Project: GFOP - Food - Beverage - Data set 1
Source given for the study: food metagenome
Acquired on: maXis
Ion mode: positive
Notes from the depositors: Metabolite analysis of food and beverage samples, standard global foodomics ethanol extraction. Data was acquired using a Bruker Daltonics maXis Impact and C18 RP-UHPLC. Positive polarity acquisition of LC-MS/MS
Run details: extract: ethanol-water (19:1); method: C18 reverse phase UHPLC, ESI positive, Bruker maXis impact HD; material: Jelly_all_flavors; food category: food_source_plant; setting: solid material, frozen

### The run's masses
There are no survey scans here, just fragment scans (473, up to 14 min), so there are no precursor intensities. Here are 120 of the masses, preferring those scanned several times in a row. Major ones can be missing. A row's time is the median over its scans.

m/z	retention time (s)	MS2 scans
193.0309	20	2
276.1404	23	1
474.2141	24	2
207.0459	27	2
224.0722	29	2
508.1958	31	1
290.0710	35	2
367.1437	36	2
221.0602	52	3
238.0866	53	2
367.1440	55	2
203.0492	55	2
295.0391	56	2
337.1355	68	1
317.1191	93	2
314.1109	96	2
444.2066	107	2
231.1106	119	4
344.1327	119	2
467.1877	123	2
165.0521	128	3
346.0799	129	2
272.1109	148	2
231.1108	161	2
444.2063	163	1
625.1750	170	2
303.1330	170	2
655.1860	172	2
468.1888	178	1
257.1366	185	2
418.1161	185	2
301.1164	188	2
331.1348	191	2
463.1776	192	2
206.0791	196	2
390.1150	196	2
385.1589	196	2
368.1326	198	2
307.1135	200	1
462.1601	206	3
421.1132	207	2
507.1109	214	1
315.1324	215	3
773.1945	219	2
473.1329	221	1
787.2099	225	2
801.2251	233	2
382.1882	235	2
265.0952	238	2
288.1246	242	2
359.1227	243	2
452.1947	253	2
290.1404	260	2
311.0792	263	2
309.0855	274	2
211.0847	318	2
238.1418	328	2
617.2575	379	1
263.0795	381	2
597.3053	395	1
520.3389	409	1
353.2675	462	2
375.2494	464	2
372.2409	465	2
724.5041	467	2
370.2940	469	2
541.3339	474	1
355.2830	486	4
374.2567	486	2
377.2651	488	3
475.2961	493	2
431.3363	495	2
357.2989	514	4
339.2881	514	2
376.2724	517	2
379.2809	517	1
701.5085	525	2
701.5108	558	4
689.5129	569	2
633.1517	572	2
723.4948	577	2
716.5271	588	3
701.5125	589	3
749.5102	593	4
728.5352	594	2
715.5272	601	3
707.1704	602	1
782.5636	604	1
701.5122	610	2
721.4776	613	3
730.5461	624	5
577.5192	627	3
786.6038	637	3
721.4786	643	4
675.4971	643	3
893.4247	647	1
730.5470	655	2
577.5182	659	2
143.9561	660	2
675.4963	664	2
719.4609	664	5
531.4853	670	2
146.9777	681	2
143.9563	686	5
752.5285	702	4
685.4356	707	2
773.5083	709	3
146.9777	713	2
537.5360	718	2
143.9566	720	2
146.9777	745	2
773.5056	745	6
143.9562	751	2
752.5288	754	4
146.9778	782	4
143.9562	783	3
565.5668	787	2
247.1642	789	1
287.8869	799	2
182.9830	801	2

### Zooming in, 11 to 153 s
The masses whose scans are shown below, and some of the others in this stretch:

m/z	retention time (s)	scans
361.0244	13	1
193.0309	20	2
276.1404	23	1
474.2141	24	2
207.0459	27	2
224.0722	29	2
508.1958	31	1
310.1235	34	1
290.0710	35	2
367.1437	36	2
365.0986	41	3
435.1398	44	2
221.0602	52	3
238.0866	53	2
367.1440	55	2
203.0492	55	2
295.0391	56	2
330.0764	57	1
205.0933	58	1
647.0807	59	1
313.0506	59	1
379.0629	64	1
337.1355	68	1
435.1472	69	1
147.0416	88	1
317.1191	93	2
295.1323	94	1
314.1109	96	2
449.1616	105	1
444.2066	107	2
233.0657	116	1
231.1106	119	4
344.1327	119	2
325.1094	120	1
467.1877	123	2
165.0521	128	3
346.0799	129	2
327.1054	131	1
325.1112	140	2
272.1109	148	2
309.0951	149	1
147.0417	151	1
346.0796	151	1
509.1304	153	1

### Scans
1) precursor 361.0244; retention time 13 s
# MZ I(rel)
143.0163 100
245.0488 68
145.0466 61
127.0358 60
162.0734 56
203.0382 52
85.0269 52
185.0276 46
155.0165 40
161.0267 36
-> Likely inorganic or metal-containing ion. This scan alone may not settle the call. (p = 0.78)

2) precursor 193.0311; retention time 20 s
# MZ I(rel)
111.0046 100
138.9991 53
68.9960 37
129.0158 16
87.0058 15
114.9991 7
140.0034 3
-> Mass differences fit 3 H2O to 138.9991, CH2O2 + H2O to 129.0158. Fragments with one fitting formula: 87.0058 C3H3O3+. Formula candidates: C4H10NaO7+, score 0.44.

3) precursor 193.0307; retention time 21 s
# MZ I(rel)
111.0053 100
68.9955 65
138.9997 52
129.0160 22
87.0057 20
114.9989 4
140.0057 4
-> Likely Citric acid, O=C(O)CC(O)(CC(=O)O)C(=O)O (C6H8O7, [M+H]+). (p = 0.87).
Peak formulas, by exact mass: 68.9955 = C3HO2+ | 87.0057 = C3H3O3+ | 111.0053 = C5H3O3+ | 129.0160 = C5H5O4+ loss of CH2O2 + H2O
Structure candidates for C6H8O7 [M+H]+, most likely first: 0.87 Citric acid, O=C(O)CC(O)(CC(=O)O)C(=O)O | 0.13 not listed

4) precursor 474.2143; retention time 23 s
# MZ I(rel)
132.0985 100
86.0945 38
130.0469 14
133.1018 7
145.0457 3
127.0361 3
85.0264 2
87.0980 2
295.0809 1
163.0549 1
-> Best ion formula, uncertain: C18H36NO13+. This ion alone may not settle the call.

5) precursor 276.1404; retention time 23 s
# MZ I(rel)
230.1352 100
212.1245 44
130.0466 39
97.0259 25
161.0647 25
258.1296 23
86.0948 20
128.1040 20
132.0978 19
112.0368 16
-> The ion is C12H22NO6+. (p = 1.00).
Peak formulas, by exact mass: 86.0948 = C5H12N+ | 97.0259 = C5H5O2+ | 112.0368 = C5H6NO2+ | 212.1245 = C11H18NO3+ loss of CH2O2 + H2O | 230.1352 = C11H20NO4+ loss of CH2O2 | 258.1296 = C12H20NO5+ loss of H2O
Structure candidates for C12H23NO7 [M+H-H2O]+, most likely first: 0.18 CC(C)CC(NCC(=O)C(O)C(O)C(O)CO)C(=O)O | 0.16 CC(C)CC(NC(C=O)C(O)C(O)C(O)CO)C(=O)O | 0.66 not listed

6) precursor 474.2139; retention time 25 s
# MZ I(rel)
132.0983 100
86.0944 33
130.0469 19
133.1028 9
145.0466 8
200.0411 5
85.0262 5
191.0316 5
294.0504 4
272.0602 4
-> Best ion formula, uncertain: C18H36NO13+. This ion alone may not settle the call.

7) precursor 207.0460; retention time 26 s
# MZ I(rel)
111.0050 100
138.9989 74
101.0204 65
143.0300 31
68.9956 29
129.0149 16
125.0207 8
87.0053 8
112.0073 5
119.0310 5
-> Mass differences fit CH2O2 + H2O to 143.0300. Fragments with one fitting formula: 87.0053 C3H3O3+. Formula candidates: C5H12NaO7+, score 0.19.

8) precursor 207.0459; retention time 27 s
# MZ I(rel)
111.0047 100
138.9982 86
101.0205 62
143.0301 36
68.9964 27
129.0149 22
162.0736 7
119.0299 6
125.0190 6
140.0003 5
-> Mass differences fit CH2O2 + H2O to 143.0301. Formula candidates: C5H12NaO7+, score 0.37.

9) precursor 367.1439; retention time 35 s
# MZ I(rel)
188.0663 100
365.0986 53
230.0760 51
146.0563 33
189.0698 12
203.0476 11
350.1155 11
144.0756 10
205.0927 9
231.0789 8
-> [M+H]+ of C17H22N2O7; a weak lead is 1-beta-D-Glucopyranosyl-L-tryptophan, NC(Cc1cn(C2OC(CO)C(O)C(O)C2O)c2ccccc12)C(=O)O or something close to it. (p = 0.67).
Structure candidates for C17H22N2O7 [M+H]+, most likely first: 0.18 1-beta-D-Glucopyranosyl-L-tryptophan, NC(Cc1cn(C2OC(CO)C(O)C(O)C2O)c2ccccc12)C(=O)O | 0.07 Tryptophan 2-C-mannoside, NC(Cc1c(C2OC(CO)C(O)C(O)C2O)[nH]c2ccccc12)C(=O)O | 0.75 not listed

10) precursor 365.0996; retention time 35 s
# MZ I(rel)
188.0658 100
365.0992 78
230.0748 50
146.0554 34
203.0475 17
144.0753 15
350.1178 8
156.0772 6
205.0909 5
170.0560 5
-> Best ion formula, uncertain: C12H22NaO11+. This scan alone may not settle the call. (p = 0.71)

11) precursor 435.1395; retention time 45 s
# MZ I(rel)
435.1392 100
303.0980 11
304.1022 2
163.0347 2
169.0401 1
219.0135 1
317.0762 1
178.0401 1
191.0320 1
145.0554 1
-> Mass differences fit C5H8O4 to 303.0980. Formula candidates: C17H27N2O9S+, score 0.09.

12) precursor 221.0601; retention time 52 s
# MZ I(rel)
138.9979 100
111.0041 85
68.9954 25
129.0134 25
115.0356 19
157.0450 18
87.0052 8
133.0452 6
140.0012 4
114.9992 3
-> Mass differences fit CH2O2 + H2O to 157.0450.

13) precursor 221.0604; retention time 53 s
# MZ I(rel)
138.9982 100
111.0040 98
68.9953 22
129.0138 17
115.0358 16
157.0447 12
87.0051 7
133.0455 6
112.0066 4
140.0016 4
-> Mass differences fit CH2O2 + H2O to 157.0447.

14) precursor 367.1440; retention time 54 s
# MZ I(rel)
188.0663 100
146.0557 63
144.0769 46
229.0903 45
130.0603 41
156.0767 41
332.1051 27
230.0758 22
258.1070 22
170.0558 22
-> Likely 1-beta-D-Glucopyranosyl-L-tryptophan, NC(Cc1cn(C2OC(CO)C(O)C(O)C2O)c2ccccc12)C(=O)O (C17H22N2O7, [M+H]+). (p = 0.70). Likely class: Nucleoside and nucleotide analogues.
Structure candidates for C17H22N2O7 [M+H]+, most likely first: 0.70 1-beta-D-Glucopyranosyl-L-tryptophan, NC(Cc1cn(C2OC(CO)C(O)C(O)C2O)c2ccccc12)C(=O)O | 0.09 Tryptophan 2-C-mannoside, NC(Cc1c(C2OC(CO)C(O)C(O)C2O)[nH]c2ccccc12)C(=O)O | 0.21 not listed

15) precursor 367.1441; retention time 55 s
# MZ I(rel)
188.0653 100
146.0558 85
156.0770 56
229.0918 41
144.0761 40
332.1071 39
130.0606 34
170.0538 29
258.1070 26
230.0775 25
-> [M+H]+ of C17H22N2O7; best candidate, uncertain: 1-beta-D-Glucopyranosyl-L-tryptophan, NC(Cc1cn(C2OC(CO)C(O)C(O)C2O)c2ccccc12)C(=O)O. (p = 0.70). Likely class: Nucleoside and nucleotide analogues.
Peak formulas, by exact mass: 230.0775 = C13H12NO3+ | 332.1071 = C17H18NO6+ loss of H2O + NH3
Structure candidates for C17H22N2O7 [M+H]+, most likely first: 0.70 1-beta-D-Glucopyranosyl-L-tryptophan, NC(Cc1cn(C2OC(CO)C(O)C(O)C2O)c2ccccc12)C(=O)O | 0.09 Tryptophan 2-C-mannoside, NC(Cc1c(C2OC(CO)C(O)C(O)C2O)[nH]c2ccccc12)C(=O)O | 0.21 not listed

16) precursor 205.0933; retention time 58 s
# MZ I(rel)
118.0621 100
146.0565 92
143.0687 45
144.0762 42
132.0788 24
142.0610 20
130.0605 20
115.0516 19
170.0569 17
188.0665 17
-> Likely formula C9H14N2O2 ([M+Na]+, ion C9H14N2NaO2+). This ion alone may not settle the call. (p = 0.86).
Peak formulas, by exact mass: 118.0621 = C6H9NNa+ loss of C3H5NO2 | 130.0605 = C7H9NNa+ loss of C2H5NO2 | 132.0788 = C9H10N+ | 142.0610 = C8H9NNa+ loss of CH5NO2 | 144.0762 = C8H11NNa+ loss of CH3NO2 | 146.0565 = C7H9NNaO+ loss of C2H5NO | 188.0665 = C9H11NNaO2+ loss of NH3

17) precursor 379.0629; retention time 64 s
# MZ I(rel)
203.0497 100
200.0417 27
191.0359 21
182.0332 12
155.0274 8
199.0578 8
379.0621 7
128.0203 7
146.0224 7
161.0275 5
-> Formula candidates: C11H16N4O9P+, score 0.21.

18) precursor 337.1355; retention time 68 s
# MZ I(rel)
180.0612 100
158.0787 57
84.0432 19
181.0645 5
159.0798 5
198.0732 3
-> Formula candidates: C16H21N2O6+, score 0.10.

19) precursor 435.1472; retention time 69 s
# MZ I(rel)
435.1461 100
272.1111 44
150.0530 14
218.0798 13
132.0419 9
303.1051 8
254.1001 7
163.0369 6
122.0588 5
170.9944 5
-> Best ion formula, uncertain: C16H28NaO12+. This scan alone may not settle the call.

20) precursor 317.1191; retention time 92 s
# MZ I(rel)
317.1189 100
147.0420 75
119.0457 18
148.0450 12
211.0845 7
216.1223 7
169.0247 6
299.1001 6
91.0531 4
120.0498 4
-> Likely formula C12H22O8 ([M+Na]+, ion C12H22NaO8+). This scan alone may not settle the call. (p = 0.91).
Peak formulas, by exact mass: 91.0531 = C7H7+ | 119.0457 = C6H8NaO+ | 147.0420 = C9H7O2+ | 317.1189 = C12H22NaO8+ precursor

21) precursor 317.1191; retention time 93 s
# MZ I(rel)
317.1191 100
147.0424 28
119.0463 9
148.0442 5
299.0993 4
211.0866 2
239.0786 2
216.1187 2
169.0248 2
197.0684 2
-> Likely formula C12H22O8 ([M+Na]+, ion C12H22NaO8+). This scan alone may not settle the call. (p = 0.90).
Peak formulas, by exact mass: 147.0424 = C9H7O2+ | 317.1191 = C12H22NaO8+ precursor

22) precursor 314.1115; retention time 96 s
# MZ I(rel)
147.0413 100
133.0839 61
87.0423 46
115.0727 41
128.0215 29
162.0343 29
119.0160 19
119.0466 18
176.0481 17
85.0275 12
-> Best ion formula, uncertain: C14H17N3NaO4+. This ion alone may not settle the call. (p = 0.64).
Peak formulas, by exact mass: 85.0275 = C4H5O2+ | 87.0423 = C4H7O2+

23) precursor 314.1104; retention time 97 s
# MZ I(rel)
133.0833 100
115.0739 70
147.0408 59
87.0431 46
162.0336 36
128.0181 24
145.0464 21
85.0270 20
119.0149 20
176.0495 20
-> Best ion formula, uncertain: C14H17N3NaO4+. This ion alone may not settle the call. (p = 0.83).
Peak formulas, by exact mass: 85.0270 = C4H5O2+ | 87.0431 = C4H7O2+ | 115.0739 = C6H11O2+ | 147.0408 = C7H8NaO2+

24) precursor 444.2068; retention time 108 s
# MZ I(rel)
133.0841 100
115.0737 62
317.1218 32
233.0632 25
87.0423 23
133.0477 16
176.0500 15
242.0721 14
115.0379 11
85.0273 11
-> Fragments with one fitting formula: 115.0379 C5H7O3+, 87.0423 C4H7O2+.

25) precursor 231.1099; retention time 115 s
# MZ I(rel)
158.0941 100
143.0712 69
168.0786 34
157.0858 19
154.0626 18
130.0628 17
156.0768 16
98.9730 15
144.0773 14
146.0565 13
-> Likely Tetrahydroharman-3-carboxylic acid, CC1NC(C(=O)O)Cc2c1[nH]c1ccccc21 (C13H14N2O2, [M+H]+). (p = 0.73).
Peak formulas, by exact mass: 130.0628 = C9H8N+ indolylmethyl (quinolinium) | 154.0626 = C11H8N+ loss of C2H7NO2 | 158.0941 = C11H12N+ loss of C2H3NO2 | 168.0786 = C12H10N+ loss of CH5NO2
Structure candidates for C13H14N2O2 [M+H]+, most likely first: 0.73 Tetrahydroharman-3-carboxylic acid, CC1NC(C(=O)O)Cc2c1[nH]c1ccccc21 | 0.04 CC1c2c([nH]c3ccccc23)CNC1C(=O)O | 0.23 not listed

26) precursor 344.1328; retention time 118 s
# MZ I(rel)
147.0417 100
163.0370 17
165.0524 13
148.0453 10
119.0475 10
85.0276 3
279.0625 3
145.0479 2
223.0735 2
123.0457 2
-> [M+NH4]+ of C15H18O8; a weak lead is Coumaroyl Hexoside, O=C(C=Cc1ccc(O)cc1)OC1OC(CO)C(O)C(O)C1O or something close to it. (p = 0.57). Likely class: Cinnamic acids and derivatives.
Peak formulas, by exact mass: 119.0475 = C8H7O+ | 147.0417 = C9H7O2+ | 163.0370 = C9H7O3+ | 165.0524 = C9H9O3+

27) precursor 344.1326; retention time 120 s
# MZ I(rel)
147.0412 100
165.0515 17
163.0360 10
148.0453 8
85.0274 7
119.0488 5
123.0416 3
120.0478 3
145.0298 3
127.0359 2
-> [M+NH4]+ of C15H18O8; a weak lead is Coumaroyl Hexoside, O=C(C=Cc1ccc(O)cc1)OC1OC(CO)C(O)C(O)C1O or something close to it. (p = 0.57).
Peak formulas, by exact mass: 85.0274 = C4H5O2+ | 119.0488 = C8H7O+ | 147.0412 = C9H7O2+ | 163.0360 = C9H7O3+ | 165.0515 = C9H9O3+

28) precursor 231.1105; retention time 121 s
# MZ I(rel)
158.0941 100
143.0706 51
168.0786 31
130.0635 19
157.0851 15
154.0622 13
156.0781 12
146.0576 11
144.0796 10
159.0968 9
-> Level 2: Tetrahydroharman-3-carboxylic acid | C13H14N2O2 | [M+H]+ | c1ccc2[nH]c3c(c2c1)CC(C(=O)O)NC3C.
Peak formulas, by exact mass: 130.0635 = C9H8N+ indolylmethyl (quinolinium) | 144.0796 = C10H10N+ loss of C3H5NO2 | 146.0576 = C9H8NO+ loss of C4H7NO | 154.0622 = C11H8N+ loss of C2H7NO2 | 156.0781 = C11H10N+ loss of C2H5NO2 | 158.0941 = C11H12N+ loss of C2H3NO2 | 168.0786 = C12H10N+ loss of CH5NO2

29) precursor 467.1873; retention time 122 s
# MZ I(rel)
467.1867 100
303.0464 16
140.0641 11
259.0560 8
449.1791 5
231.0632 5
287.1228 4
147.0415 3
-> The ion is C21H32NaO10+. This scan alone may not settle the call.

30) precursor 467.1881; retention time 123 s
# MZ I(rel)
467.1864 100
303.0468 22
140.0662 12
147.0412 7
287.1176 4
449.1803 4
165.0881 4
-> Best ion formula, uncertain: C21H32NaO10+. This scan alone may not settle the call.

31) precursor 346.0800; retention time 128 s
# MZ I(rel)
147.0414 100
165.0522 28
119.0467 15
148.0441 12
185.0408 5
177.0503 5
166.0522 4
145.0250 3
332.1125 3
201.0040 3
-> Not annotated.

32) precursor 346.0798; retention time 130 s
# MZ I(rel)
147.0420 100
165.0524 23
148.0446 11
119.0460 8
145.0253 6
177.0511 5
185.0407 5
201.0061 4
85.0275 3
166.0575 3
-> No confident match or formula.

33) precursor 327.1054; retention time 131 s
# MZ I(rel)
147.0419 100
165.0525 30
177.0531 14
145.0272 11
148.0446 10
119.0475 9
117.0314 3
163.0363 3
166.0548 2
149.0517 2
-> [M+H]+ of C15H18O8; probably Coumaroyl Hexoside, O=C(C=Cc1ccc(O)cc1)OC1OC(CO)C(O)C(O)C1O or a near isomer. (p = 0.78).
Peak formulas, by exact mass: 119.0475 = C8H7O+ | 145.0272 = C9H5O2+ | 147.0419 = C9H7O2+ | 165.0525 = C9H9O3+ | 177.0531 = C10H9O3+
Structure candidates for C15H18O8 [M+H]+, most likely first: 0.16 Coumaroyl Hexoside, O=C(C=Cc1ccc(O)cc1)OC1OC(CO)C(O)C(O)C1O | 0.07 O=C(O)C=Cc1ccc(OC2OC(CO)C(O)C(O)C2O)cc1 | 0.04 O=C(C=Cc1ccccc1O)OC1OC(CO)C(O)C(O)C1O | 0.03 O=C(C=Cc1ccc(O)cc1)OCC1OC(O)C(O)C(O)C1O | 0.03 O=c1ccc2c(o1)CC(OC1OC(CO)C(O)C(O)C1O)C=C2 | 0.67 not listed

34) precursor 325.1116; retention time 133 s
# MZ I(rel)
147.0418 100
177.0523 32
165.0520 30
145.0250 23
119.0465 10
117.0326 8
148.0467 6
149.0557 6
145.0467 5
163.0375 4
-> Likely formula C16H18N2O4 ([M+Na]+, ion C16H18N2NaO4+). This ion alone may not settle the call. (p = 0.74).
Peak formulas, by exact mass: 117.0326 = C8H5O+ | 145.0250 = C7H6NaO2+ | 177.0523 = C10H9O3+

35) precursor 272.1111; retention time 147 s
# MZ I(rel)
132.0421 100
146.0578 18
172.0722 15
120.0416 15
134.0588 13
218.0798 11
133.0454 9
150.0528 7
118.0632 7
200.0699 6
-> [M+H]+ of C12H17NO6; best candidate, uncertain: O=C(O)c1ccccc1NCC(O)C(O)C(O)CO. (p = 0.69).
Peak formulas, by exact mass: 118.0632 = C8H8N+ | 120.0416 = C7H6NO+ | 132.0421 = C8H6NO+ | 134.0588 = C8H8NO+ | 146.0578 = C9H8NO+ | 150.0528 = C8H8NO2+ | 172.0722 = C11H10NO+ | 200.0699 = C12H10NO2+ | 218.0798 = C12H12NO3+ loss of 3 H2O
Structure candidates for C12H17NO6 [M+H]+, most likely first: 0.69 O=C(O)c1ccccc1NCC(O)C(O)C(O)CO | 0.31 not listed

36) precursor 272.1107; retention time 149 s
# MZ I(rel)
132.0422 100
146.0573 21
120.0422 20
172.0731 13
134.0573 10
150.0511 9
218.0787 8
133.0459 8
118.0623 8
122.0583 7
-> [M+H]+ of C12H17NO6; best candidate, uncertain: O=C(O)c1ccccc1NCC(O)C(O)C(O)CO. (p = 0.69).
Peak formulas, by exact mass: 118.0623 = C8H8N+ | 120.0422 = C7H6NO+ | 122.0583 = C7H8NO+ | 132.0422 = C8H6NO+ | 134.0573 = C8H8NO+ | 146.0573 = C9H8NO+ | 172.0731 = C11H10NO+ | 218.0787 = C12H12NO3+ loss of 3 H2O
Structure candidates for C12H17NO6 [M+H]+, most likely first: 0.69 O=C(O)c1ccccc1NCC(O)C(O)C(O)CO | 0.31 not listed

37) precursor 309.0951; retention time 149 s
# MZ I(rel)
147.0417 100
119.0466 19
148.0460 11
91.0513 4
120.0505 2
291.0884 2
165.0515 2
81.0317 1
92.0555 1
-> [M+H-H2O]+ of C15H18O8; a weak lead is O=C(C=Cc1ccc(O)cc1)OC1C(O)OC(CO)C(O)C1O or something close to it. (p = 0.51).
Peak formulas, by exact mass: 119.0466 = C8H7O+ | 147.0417 = C9H7O2+

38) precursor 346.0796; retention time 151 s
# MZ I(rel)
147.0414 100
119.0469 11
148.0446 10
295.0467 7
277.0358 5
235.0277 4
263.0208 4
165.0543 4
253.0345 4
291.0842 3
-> No confident match or formula.

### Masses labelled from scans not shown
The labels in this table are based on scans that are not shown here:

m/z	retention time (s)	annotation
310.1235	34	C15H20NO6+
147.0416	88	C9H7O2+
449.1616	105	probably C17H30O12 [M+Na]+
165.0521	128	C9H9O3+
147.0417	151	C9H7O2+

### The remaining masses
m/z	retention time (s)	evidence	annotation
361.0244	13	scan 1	probably an inorganic or metal-containing ion
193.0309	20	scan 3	likely Citric acid, C6H8O7 [M+H]+
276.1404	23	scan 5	C12H22NO6+
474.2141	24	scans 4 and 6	tentatively C18H36NO13+
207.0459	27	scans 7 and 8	no label
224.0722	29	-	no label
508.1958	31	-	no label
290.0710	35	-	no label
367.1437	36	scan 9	tentatively 1-beta-D-Glucopyranosyl-L-tryptophan or an isomer, C17H22N2O7 [M+H]+
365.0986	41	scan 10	tentatively C12H22NaO11+
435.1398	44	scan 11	no label
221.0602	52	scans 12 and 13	no label
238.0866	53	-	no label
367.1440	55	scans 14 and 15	likely 1-beta-D-Glucopyranosyl-L-tryptophan, C17H22N2O7 [M+H]+
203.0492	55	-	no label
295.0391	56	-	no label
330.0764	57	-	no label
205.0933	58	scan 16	probably C9H14N2O2 [M+Na]+
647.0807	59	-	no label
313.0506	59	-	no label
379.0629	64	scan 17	no label
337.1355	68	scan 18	no label
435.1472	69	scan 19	tentatively C16H28NaO12+
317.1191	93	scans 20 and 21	probably C12H22O8 [M+Na]+
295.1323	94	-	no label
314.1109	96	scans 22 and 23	tentatively C14H17N3NaO4+
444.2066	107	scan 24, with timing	probably [M+NH4]+ of the molecule that gives 449.1616 (C17H30O12)
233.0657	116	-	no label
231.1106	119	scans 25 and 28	likely Tetrahydroharman-3-carboxylic acid, C13H14N2O2 [M+H]+
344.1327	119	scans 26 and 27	tentatively Coumaroyl Hexoside or an isomer, C15H18O8 [M+NH4]+
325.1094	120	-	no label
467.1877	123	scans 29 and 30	probably C21H32NaO10+
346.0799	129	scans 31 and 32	no label
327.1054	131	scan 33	likely Coumaroyl Hexoside or an isomer, C15H18O8 [M+H]+
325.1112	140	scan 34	probably C16H18N2O4 [M+Na]+
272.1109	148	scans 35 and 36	tentatively O=C(O)c1ccccc1NCC(O)C(O)C(O)CO, C12H17NO6 [M+H]+
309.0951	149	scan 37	tentatively O=C(C=Cc1ccc(O)cc1)OC1C(O)OC(CO)C(O)C1O or an isomer, C15H18O8 [M+H-H2O]+
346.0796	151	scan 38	no label
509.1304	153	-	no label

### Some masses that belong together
- At 105 s, 2 masses probably come from one molecule, C17H30O12: 449.1616 [M+Na]+ and 444.2066 [M+NH4]+.